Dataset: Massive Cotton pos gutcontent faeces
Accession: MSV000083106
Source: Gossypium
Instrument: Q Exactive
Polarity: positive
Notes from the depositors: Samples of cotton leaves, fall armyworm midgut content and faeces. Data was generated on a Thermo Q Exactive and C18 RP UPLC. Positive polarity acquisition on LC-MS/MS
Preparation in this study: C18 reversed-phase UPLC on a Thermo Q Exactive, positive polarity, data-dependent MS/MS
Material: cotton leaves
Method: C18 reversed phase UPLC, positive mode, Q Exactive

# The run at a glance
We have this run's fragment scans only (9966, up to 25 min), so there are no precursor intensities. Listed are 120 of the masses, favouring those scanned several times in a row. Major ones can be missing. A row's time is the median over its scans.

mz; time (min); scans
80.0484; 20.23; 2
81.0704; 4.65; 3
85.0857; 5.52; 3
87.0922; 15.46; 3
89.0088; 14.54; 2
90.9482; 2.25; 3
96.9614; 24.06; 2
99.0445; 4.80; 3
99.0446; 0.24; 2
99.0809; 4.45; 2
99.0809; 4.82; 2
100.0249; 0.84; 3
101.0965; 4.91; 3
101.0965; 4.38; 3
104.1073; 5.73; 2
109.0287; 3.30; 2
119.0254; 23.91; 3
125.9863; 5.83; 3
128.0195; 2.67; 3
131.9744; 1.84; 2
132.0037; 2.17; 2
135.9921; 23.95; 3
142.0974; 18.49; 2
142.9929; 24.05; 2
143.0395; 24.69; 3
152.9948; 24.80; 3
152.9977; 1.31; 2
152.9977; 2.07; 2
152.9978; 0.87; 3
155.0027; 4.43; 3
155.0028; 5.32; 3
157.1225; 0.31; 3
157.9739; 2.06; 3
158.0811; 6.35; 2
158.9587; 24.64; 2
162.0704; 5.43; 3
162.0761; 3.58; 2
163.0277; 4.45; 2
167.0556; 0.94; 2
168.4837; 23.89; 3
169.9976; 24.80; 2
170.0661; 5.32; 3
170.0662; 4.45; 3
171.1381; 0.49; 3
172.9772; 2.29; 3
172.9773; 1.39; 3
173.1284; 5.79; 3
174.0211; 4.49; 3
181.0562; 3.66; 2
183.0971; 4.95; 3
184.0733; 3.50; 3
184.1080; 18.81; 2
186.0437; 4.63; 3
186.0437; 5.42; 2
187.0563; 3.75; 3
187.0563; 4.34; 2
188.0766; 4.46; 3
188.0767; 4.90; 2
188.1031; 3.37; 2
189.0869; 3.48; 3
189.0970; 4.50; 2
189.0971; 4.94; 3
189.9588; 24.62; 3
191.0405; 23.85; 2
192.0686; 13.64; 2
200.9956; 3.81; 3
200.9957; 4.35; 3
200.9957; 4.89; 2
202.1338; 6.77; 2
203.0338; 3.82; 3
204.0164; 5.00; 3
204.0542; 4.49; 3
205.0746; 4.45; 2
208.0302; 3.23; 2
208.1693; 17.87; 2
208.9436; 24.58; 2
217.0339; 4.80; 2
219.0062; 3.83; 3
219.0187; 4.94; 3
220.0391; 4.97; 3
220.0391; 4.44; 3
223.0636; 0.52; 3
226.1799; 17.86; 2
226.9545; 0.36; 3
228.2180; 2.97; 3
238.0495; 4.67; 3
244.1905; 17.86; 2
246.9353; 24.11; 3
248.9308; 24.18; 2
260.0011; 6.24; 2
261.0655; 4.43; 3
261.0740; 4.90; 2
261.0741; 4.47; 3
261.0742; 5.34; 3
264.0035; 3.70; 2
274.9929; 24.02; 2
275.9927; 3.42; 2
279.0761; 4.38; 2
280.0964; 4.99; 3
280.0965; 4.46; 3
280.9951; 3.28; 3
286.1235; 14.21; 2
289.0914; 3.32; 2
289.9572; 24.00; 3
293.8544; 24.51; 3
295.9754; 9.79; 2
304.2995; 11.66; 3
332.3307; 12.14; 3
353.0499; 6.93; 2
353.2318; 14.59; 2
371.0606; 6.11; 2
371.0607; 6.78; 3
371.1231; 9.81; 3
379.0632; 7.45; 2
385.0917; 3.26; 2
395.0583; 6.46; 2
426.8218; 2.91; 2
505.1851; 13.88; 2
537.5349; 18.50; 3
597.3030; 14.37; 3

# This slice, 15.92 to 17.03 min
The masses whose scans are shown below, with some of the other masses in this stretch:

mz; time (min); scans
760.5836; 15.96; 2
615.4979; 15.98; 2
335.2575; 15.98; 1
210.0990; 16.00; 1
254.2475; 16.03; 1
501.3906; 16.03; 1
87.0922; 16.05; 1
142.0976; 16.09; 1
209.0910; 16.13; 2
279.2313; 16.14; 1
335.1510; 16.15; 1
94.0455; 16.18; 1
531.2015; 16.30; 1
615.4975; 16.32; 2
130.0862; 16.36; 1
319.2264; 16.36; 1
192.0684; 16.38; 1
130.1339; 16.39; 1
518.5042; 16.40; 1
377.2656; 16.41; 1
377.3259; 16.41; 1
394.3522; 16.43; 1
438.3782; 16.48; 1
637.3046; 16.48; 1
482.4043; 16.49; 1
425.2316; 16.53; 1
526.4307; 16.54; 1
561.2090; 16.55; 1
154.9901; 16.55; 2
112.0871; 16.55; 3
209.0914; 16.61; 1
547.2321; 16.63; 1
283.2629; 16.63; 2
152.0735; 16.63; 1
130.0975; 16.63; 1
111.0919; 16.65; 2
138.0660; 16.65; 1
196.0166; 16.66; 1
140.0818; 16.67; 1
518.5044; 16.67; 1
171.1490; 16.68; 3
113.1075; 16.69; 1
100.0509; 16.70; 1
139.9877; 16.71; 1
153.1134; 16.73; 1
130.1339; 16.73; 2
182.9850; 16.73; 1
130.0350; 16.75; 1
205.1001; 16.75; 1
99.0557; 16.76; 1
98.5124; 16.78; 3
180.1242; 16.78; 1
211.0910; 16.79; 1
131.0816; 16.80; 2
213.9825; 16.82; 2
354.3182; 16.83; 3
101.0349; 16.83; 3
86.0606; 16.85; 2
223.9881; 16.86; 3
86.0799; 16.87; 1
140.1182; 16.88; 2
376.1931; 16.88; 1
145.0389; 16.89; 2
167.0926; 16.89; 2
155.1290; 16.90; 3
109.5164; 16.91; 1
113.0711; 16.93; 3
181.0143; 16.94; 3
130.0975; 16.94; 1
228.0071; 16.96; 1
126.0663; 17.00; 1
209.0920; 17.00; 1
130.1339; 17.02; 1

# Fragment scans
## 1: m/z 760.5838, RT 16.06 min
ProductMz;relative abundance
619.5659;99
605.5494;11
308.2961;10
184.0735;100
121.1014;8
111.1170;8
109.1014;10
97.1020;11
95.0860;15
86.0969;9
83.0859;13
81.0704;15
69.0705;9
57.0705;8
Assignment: Composition C42H83NO8P+; not identified further. Likely class: Glycerophospholipids.
Peaks:
- m/z 57.0705 C4H9+
- m/z 69.0705 C5H9+
- m/z 81.0704 C6H9+
- m/z 83.0859 C6H11+
- m/z 86.0969 C5H12N+
- m/z 95.0860 C7H11+
- m/z 97.1020 C7H13+
- m/z 109.1014 C8H13+
- m/z 111.1170 C8H15+
- m/z 121.1014 C9H13+
- m/z 184.0735 C5H15NO4P+
- m/z 308.2961 C20H38NO+
- m/z 619.5659 C40H75O4+

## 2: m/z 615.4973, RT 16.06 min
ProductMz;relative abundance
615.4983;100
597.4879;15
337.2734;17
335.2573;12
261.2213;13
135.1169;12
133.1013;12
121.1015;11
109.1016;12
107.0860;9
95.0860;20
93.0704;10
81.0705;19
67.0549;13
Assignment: Likely formula C39H66O5 ([M+H]+, ion C39H67O5+). Likely class: Glycerolipids.
Peaks:
- m/z 67.0549 C5H7+
- m/z 81.0705 C6H9+
- m/z 93.0704 C7H9+
- m/z 95.0860 C7H11+
- m/z 107.0860 C8H11+
- m/z 109.1016 C8H13+
- m/z 121.1015 C9H13+
- m/z 133.1013 C10H13+
- m/z 135.1169 C10H15+
- m/z 261.2213 C18H29O+
- m/z 337.2734 C21H37O3+
- m/z 597.4879 C39H65O4+
- m/z 615.4983 C39H67O5+ (precursor)

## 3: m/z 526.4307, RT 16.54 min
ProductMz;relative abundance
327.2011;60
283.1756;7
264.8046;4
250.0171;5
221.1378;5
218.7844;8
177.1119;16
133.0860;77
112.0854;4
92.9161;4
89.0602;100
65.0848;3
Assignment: Likely formula C27H56O8 ([M+NH4]+, ion C27H60NO8+). Likely class: Organooxygen compounds.
Peaks:
- m/z 283.1756 C12H27O7+
- m/z 327.2011 C14H31O8+
Possible structures for C27H56O8 [M+NH4]+ (probability):
- CCCCCCCCCCCCCOCCOCCOCCOCCOCCOCCOCCO 0.19
- CCCCCCCCCCCC(C)OCCOCCOCCOCCOCCOCCOCCO (in silico) 0.10
- something else 0.71

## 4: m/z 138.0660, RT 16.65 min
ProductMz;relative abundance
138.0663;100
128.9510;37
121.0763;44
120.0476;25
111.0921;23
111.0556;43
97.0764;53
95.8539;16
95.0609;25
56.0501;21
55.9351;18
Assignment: Likely formula C6H7N3O ([M+H]+, ion C6H8N3O+).

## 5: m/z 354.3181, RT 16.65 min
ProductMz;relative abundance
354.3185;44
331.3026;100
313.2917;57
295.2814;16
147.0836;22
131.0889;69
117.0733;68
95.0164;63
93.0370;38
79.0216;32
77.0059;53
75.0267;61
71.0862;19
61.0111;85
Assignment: By mass alone: 71.0862 C5H11+.

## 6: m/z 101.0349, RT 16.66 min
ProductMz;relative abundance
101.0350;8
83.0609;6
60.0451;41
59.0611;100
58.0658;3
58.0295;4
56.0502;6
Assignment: Best ion formula, uncertain: C3H5N2O2+. Some main peaks are unassigned, so the spectrum may be mixed.

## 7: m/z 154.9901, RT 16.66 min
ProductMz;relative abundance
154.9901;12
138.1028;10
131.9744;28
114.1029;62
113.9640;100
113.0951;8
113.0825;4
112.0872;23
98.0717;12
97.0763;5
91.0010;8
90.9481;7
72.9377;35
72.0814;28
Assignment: Probably not a sample metabolite as such: iron adduct ion, FeC4H7N2O+. This scan alone may not settle the call.

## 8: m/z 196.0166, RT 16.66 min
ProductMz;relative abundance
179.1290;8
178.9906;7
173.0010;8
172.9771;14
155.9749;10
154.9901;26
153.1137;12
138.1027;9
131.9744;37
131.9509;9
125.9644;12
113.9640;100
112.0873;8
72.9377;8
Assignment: Reads as inorganic or metal-containing ion.

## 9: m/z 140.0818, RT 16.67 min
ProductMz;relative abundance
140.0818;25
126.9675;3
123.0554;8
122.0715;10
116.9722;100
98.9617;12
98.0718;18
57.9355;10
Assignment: Likely formula C6H9N3O ([M+H]+, ion C6H10N3O+). Some main peaks are unassigned, so the spectrum may be mixed.

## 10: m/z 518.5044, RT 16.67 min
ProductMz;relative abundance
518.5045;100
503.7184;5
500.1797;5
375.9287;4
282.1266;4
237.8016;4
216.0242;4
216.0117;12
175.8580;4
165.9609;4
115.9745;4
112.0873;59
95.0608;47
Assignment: Composition C33H64N3O+; not identified further. This scan alone may not settle the call.
Peaks:
- m/z 95.0608 C5H7N2+
- m/z 112.0873 C5H10N3+
- m/z 518.5045 C33H64N3O+ (precursor)

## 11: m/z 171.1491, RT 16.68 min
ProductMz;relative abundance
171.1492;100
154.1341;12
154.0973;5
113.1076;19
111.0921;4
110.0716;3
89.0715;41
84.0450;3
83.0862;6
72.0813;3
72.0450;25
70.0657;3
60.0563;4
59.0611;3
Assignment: Tentatively 3-Cyclohexyl-1,1-dimethylurea, CN(C)C(=O)NC1CCCCC1 (C9H18N2O, [M+H]+).
Peaks:
- m/z 59.0611 C2H7N2+
- m/z 70.0657 C4H8N+
- m/z 72.0450 C3H6NO+
- m/z 72.0813 C4H10N+
- m/z 83.0862 C6H11+
- m/z 84.0450 C4H6NO+
- m/z 89.0715 C3H9N2O+
- m/z 111.0921 C6H11N2+
- m/z 113.1076 C6H13N2+
- m/z 171.1492 C9H19N2O+ (precursor)
Possible structures for C9H18N2O [M+H]+ (probability):
- 3-Cyclohexyl-1,1-dimethylurea, CN(C)C(=O)NC1CCCCC1 0.67
- something else 0.33

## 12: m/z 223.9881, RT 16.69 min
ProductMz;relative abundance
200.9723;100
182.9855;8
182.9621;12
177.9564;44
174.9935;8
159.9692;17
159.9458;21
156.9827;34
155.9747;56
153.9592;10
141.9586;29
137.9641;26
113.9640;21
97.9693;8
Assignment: Reads as inorganic or metal-containing ion.

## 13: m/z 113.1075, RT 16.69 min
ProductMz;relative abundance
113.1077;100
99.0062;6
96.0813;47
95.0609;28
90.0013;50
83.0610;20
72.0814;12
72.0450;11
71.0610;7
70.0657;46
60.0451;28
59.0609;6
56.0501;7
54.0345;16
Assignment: Composition C6H13N2+; not identified further. May be an in-source fragment.
Peaks:
- m/z 54.0345 C3H4N+
- m/z 56.0501 C3H6N+
- m/z 59.0609 C2H7N2+
- m/z 70.0657 C4H8N+
- m/z 71.0610 C3H7N2+
- m/z 72.0814 C4H10N+
- m/z 83.0610 C4H7N2+
- m/z 96.0813 C6H10N+
- m/z 113.1077 C6H13N2+ (precursor)

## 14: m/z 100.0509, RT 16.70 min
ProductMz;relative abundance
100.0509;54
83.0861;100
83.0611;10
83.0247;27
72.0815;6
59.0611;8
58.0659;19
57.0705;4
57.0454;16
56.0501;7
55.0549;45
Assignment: Neutral losses: NH3 to 83.0247, HNCO to 57.0454. By mass alone: 83.0247 C3H3N2O+, 57.0454 C2H5N2+, 56.0501 C3H6N+, 55.0549 C4H7+.

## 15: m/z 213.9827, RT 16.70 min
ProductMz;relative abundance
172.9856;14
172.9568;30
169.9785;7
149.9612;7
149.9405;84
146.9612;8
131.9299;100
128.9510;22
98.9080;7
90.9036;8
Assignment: Reads as inorganic or metal-containing ion.

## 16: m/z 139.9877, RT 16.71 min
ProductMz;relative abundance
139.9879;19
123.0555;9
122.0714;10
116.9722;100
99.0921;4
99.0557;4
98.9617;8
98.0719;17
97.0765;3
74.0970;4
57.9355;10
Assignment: Probably not a sample metabolite as such: nickel adduct ion, NiC4H6N2+.

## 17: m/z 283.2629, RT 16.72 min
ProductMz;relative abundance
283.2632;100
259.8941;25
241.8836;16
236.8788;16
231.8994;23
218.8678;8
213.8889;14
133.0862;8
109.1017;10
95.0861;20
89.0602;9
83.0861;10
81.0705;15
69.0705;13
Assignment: Best ion formula, uncertain: C18H35O2+.

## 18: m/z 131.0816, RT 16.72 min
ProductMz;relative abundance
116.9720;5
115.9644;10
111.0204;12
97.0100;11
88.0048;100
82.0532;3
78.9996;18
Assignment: Best ion formula, uncertain: C5H11N2O2+. Another ion of the same compound would help confirm this. Some main peaks are unassigned, so the spectrum may be mixed.

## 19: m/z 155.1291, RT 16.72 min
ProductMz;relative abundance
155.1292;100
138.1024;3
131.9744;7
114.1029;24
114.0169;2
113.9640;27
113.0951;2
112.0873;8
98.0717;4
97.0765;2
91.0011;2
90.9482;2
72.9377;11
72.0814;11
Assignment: Composition C7H15N4+; not identified further.
Peaks:
- m/z 72.0814 C4H10N+
- m/z 97.0765 C5H9N2+
- m/z 98.0717 C4H8N3+
- m/z 112.0873 C5H10N3+
- m/z 114.1029 C5H12N3+
- m/z 138.1024 C7H12N3+
- m/z 155.1292 C7H15N4+ (precursor)

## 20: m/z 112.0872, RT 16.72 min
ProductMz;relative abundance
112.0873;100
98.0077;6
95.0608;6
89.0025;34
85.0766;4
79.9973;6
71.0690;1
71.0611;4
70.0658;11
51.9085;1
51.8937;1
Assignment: Likely formula C5H9N3 ([M+H]+, ion C5H10N3+).

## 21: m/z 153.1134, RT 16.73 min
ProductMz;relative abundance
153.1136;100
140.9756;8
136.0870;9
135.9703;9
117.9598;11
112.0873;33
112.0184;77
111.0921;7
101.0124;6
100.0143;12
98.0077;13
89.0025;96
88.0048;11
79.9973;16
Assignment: Best ion formula, uncertain: C7H13N4+.

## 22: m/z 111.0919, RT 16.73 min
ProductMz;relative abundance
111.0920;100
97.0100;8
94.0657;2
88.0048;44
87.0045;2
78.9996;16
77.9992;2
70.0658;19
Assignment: Composition C6H11N2+; not identified further. This scan alone may not settle the call.

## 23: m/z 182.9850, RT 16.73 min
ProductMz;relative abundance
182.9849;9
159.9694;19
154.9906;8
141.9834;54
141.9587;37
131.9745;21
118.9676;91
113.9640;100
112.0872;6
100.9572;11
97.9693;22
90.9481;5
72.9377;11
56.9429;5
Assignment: Probably not a sample metabolite as such: iron adduct ion, FeC5H7N2O2+.

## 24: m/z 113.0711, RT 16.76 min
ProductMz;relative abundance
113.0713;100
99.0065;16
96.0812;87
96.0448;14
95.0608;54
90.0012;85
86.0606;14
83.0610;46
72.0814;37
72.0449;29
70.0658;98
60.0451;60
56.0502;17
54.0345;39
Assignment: Likely formula C5H8N2O ([M+H]+, ion C5H9N2O+).
Peaks:
- m/z 54.0345 C3H4N+
- m/z 56.0502 C3H6N+
- m/z 60.0451 C2H6NO+
- m/z 70.0658 C4H8N+
- m/z 72.0449 C3H6NO+
- m/z 83.0610 C4H7N2+
- m/z 86.0606 C4H8NO+
- m/z 95.0608 C5H7N2+
- m/z 96.0448 C5H6NO+
- m/z 113.0713 C5H9N2O+ (precursor)
Possible structures for C5H8N2O [M+H]+ (probability):
- 3-(2-oxoethylamino)propanenitrile, N#CCCNCC=O 0.13
- 2H-pyrimidin-1-ylmethanol, OCN1C=CC=NC1 0.09
- something else 0.78

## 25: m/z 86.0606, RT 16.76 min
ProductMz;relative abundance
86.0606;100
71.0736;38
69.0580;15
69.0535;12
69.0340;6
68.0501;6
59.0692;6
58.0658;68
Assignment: Likely formula C4H7NO ([M+H]+, ion C4H8NO+).
Peaks:
- m/z 58.0658 C3H8N+
- m/z 68.0501 C4H6N+
- m/z 69.0340 C4H5O+
- m/z 86.0606 C4H8NO+ (precursor)
Possible structures for C4H7NO [M+H]+ (probability):
- Methacrylamide, C=C(C)C(N)=O 0.15
- something else 0.85

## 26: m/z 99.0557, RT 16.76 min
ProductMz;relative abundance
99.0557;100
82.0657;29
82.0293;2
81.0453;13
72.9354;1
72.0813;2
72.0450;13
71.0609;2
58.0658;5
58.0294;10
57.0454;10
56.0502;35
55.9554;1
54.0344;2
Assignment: Likely formula C4H6N2O ([M+H]+, ion C4H7N2O+).
Peaks:
- m/z 54.0344 C3H4N+
- m/z 56.0502 C3H6N+
- m/z 57.0454 C2H5N2+
- m/z 58.0294 C2H4NO+
- m/z 71.0609 C3H7N2+
- m/z 72.0450 C3H6NO+
- m/z 81.0453 C4H5N2+
- m/z 82.0293 C4H4NO+
- m/z 99.0557 C4H7N2O+ (precursor)

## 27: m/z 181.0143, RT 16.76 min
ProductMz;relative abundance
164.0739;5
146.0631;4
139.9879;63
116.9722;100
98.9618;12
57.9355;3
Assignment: Reads as inorganic or metal-containing ion.

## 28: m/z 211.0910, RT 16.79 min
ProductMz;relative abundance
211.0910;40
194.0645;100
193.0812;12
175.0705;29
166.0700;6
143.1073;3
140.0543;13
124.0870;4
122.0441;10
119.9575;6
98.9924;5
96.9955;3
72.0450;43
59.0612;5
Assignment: Neutral losses: NH3 to 194.0645, H2O to 193.0812, 2 H2O to 175.0705. By mass alone: 72.0450 C3H6NO+.

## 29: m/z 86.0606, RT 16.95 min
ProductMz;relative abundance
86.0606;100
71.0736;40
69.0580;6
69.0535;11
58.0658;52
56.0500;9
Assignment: Best ion formula, uncertain: C4H8NO+.
Peaks:
- m/z 56.0500 C3H6N+
- m/z 58.0658 C3H8N+
- m/z 86.0606 C4H8NO+ (precursor)

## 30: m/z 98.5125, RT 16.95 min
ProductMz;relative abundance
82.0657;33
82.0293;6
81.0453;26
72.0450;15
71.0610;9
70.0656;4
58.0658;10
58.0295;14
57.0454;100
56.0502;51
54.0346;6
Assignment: Unassigned.

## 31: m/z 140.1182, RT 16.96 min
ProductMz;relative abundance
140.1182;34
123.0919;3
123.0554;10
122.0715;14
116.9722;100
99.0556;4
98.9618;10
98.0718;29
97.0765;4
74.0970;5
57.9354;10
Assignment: Best ion formula, uncertain: C7H14N3+. Some main peaks are unassigned, so the spectrum may be mixed.

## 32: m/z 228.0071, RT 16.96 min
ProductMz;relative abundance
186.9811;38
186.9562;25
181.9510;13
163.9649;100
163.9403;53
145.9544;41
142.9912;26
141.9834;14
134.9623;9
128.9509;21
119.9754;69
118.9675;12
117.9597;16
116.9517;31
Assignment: Reads as inorganic or metal-containing ion.

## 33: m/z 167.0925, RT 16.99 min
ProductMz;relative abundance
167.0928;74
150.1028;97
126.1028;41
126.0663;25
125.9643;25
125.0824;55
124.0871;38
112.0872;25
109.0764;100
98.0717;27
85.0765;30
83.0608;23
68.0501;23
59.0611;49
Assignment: Likely formula C7H10N4O ([M+H]+, ion C7H11N4O+).
Peaks:
- m/z 59.0611 C2H7N2+
- m/z 68.0501 C4H6N+
- m/z 83.0608 C4H7N2+
- m/z 85.0765 C4H9N2+
- m/z 98.0717 C4H8N3+
- m/z 109.0764 C6H9N2+
- m/z 112.0872 C5H10N3+
- m/z 124.0871 C6H10N3+
- m/z 125.0824 C5H9N4+
- m/z 126.0663 C5H8N3O+
- m/z 167.0928 C7H11N4O+ (precursor)
Possible structures for C7H10N4O [M+H]+ (probability):
- N-(4-amino-2-methylpyrimidin-5-yl)acetamide, CC(=O)Nc1cnc(C)nc1N 0.35
- 4-amino-5-formamidomethyl-2-methylpyrimidine, Cc1ncc(CNC=O)c(N)n1 0.04
- something else 0.61

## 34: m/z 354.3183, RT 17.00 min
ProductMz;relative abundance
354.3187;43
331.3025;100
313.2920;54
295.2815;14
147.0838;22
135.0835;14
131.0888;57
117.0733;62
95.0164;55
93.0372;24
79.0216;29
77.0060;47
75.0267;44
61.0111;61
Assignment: Unknown.

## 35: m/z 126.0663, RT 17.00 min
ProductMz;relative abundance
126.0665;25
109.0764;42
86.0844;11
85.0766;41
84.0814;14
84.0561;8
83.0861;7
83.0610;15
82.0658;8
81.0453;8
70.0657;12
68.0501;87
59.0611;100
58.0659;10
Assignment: Likely formula C5H7N3O ([M+H]+, ion C5H8N3O+).
Peaks:
- m/z 58.0659 C3H8N+
- m/z 59.0611 C2H7N2+
- m/z 68.0501 C4H6N+
- m/z 70.0657 C4H8N+
- m/z 81.0453 C4H5N2+
- m/z 83.0610 C4H7N2+
- m/z 84.0561 C3H6N3+
- m/z 126.0665 C5H8N3O+ (precursor)

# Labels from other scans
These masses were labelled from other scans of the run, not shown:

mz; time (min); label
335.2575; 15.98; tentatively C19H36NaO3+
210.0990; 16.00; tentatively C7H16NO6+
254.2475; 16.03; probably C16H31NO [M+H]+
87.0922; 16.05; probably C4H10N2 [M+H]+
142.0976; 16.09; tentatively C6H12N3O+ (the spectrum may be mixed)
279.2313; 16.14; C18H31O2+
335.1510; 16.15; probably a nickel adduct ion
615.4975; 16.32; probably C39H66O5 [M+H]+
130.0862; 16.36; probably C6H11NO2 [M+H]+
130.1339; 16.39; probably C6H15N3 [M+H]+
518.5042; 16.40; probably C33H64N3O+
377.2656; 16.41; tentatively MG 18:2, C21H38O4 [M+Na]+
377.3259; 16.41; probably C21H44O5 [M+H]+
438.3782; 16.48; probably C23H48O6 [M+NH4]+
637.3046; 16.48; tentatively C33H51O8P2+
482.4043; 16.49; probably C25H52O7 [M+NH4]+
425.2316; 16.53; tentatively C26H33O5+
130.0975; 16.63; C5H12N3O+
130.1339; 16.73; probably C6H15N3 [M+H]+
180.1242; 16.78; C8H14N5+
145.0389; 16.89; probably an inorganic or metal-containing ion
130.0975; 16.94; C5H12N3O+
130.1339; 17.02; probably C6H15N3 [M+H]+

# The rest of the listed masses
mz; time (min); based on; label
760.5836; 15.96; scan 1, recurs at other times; C42H83NO8P+ (perhaps background, or a peak's tail)
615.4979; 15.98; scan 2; probably C39H66O5 [M+H]+
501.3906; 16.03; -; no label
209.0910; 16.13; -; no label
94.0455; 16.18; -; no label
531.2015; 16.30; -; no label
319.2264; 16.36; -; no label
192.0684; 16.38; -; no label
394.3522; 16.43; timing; probably [M+NH4]+ of the molecule that gives 377.3259 (C21H44O5)
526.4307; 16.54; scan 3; probably C27H56O8 [M+NH4]+
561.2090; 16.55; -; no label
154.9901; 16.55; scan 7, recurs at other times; probably an iron adduct ion (perhaps background, or a peak's tail)
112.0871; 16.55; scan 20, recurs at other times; probably C5H9N3 [M+H]+ (perhaps background, or a peak's tail)
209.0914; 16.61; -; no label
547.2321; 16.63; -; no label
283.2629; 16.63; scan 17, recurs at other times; tentatively C18H35O2+ (perhaps background, or a peak's tail)
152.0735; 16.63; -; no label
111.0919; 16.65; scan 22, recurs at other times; probably C6H11N2+ (perhaps background, or a peak's tail)
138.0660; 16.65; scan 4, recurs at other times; probably C6H7N3O [M+H]+ (perhaps background, or a peak's tail)
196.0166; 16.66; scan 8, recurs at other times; probably an inorganic or metal-containing ion (perhaps background, or a peak's tail)
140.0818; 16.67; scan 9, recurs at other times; probably C6H9N3O [M+H]+ (the spectrum may be mixed) (perhaps background, or a peak's tail)
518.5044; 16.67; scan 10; probably C33H64N3O+
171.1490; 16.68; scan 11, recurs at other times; tentatively 3-Cyclohexyl-1,1-dimethylurea, C9H18N2O [M+H]+ (perhaps background, or a peak's tail)
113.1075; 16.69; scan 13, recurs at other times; C6H13N2+ (perhaps background, or a peak's tail)
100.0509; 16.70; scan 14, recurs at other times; no label (perhaps background, or a peak's tail)
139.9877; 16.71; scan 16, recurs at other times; probably a nickel adduct ion (perhaps background, or a peak's tail)
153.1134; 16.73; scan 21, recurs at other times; tentatively C7H13N4+ (perhaps background, or a peak's tail)
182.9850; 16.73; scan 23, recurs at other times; probably an iron adduct ion (perhaps background, or a peak's tail)
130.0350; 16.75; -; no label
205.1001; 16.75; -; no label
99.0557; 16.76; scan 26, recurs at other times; probably C4H6N2O [M+H]+ (perhaps background, or a peak's tail)
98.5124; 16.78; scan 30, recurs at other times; no label (perhaps background, or a peak's tail)
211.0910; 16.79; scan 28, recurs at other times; no label (perhaps background, or a peak's tail)
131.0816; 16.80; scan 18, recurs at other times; tentatively C5H11N2O2+ (the spectrum may be mixed) (perhaps background, or a peak's tail)
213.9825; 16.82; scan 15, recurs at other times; probably an inorganic or metal-containing ion (perhaps background, or a peak's tail)
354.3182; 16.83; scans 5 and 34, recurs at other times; no label (perhaps background, or a peak's tail)
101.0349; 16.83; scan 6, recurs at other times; tentatively C3H5N2O2+ (the spectrum may be mixed) (perhaps background, or a peak's tail)
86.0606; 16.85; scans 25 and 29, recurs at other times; probably C4H7NO [M+H]+ (perhaps background, or a peak's tail)
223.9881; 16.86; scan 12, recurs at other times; probably an inorganic or metal-containing ion (perhaps background, or a peak's tail)
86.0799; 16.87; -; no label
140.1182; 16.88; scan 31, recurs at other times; tentatively C7H14N3+ (the spectrum may be mixed) (perhaps background, or a peak's tail)
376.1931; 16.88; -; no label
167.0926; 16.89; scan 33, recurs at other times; probably C7H10N4O [M+H]+ (perhaps background, or a peak's tail)
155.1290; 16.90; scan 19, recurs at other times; C7H15N4+ (perhaps background, or a peak's tail)
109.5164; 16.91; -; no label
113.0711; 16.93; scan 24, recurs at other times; probably C5H8N2O [M+H]+ (perhaps background, or a peak's tail)
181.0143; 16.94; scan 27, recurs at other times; probably an inorganic or metal-containing ion (perhaps background, or a peak's tail)
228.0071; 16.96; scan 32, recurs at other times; probably an inorganic or metal-containing ion (perhaps background, or a peak's tail)
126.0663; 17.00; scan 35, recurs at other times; probably C5H7N3O [M+H]+ (perhaps background, or a peak's tail)
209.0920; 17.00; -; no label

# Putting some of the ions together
- At 16.41 min, 2 masses probably come from one molecule, C21H44O5: 377.3259 [M+H]+ and 394.3522 [M+NH4]+.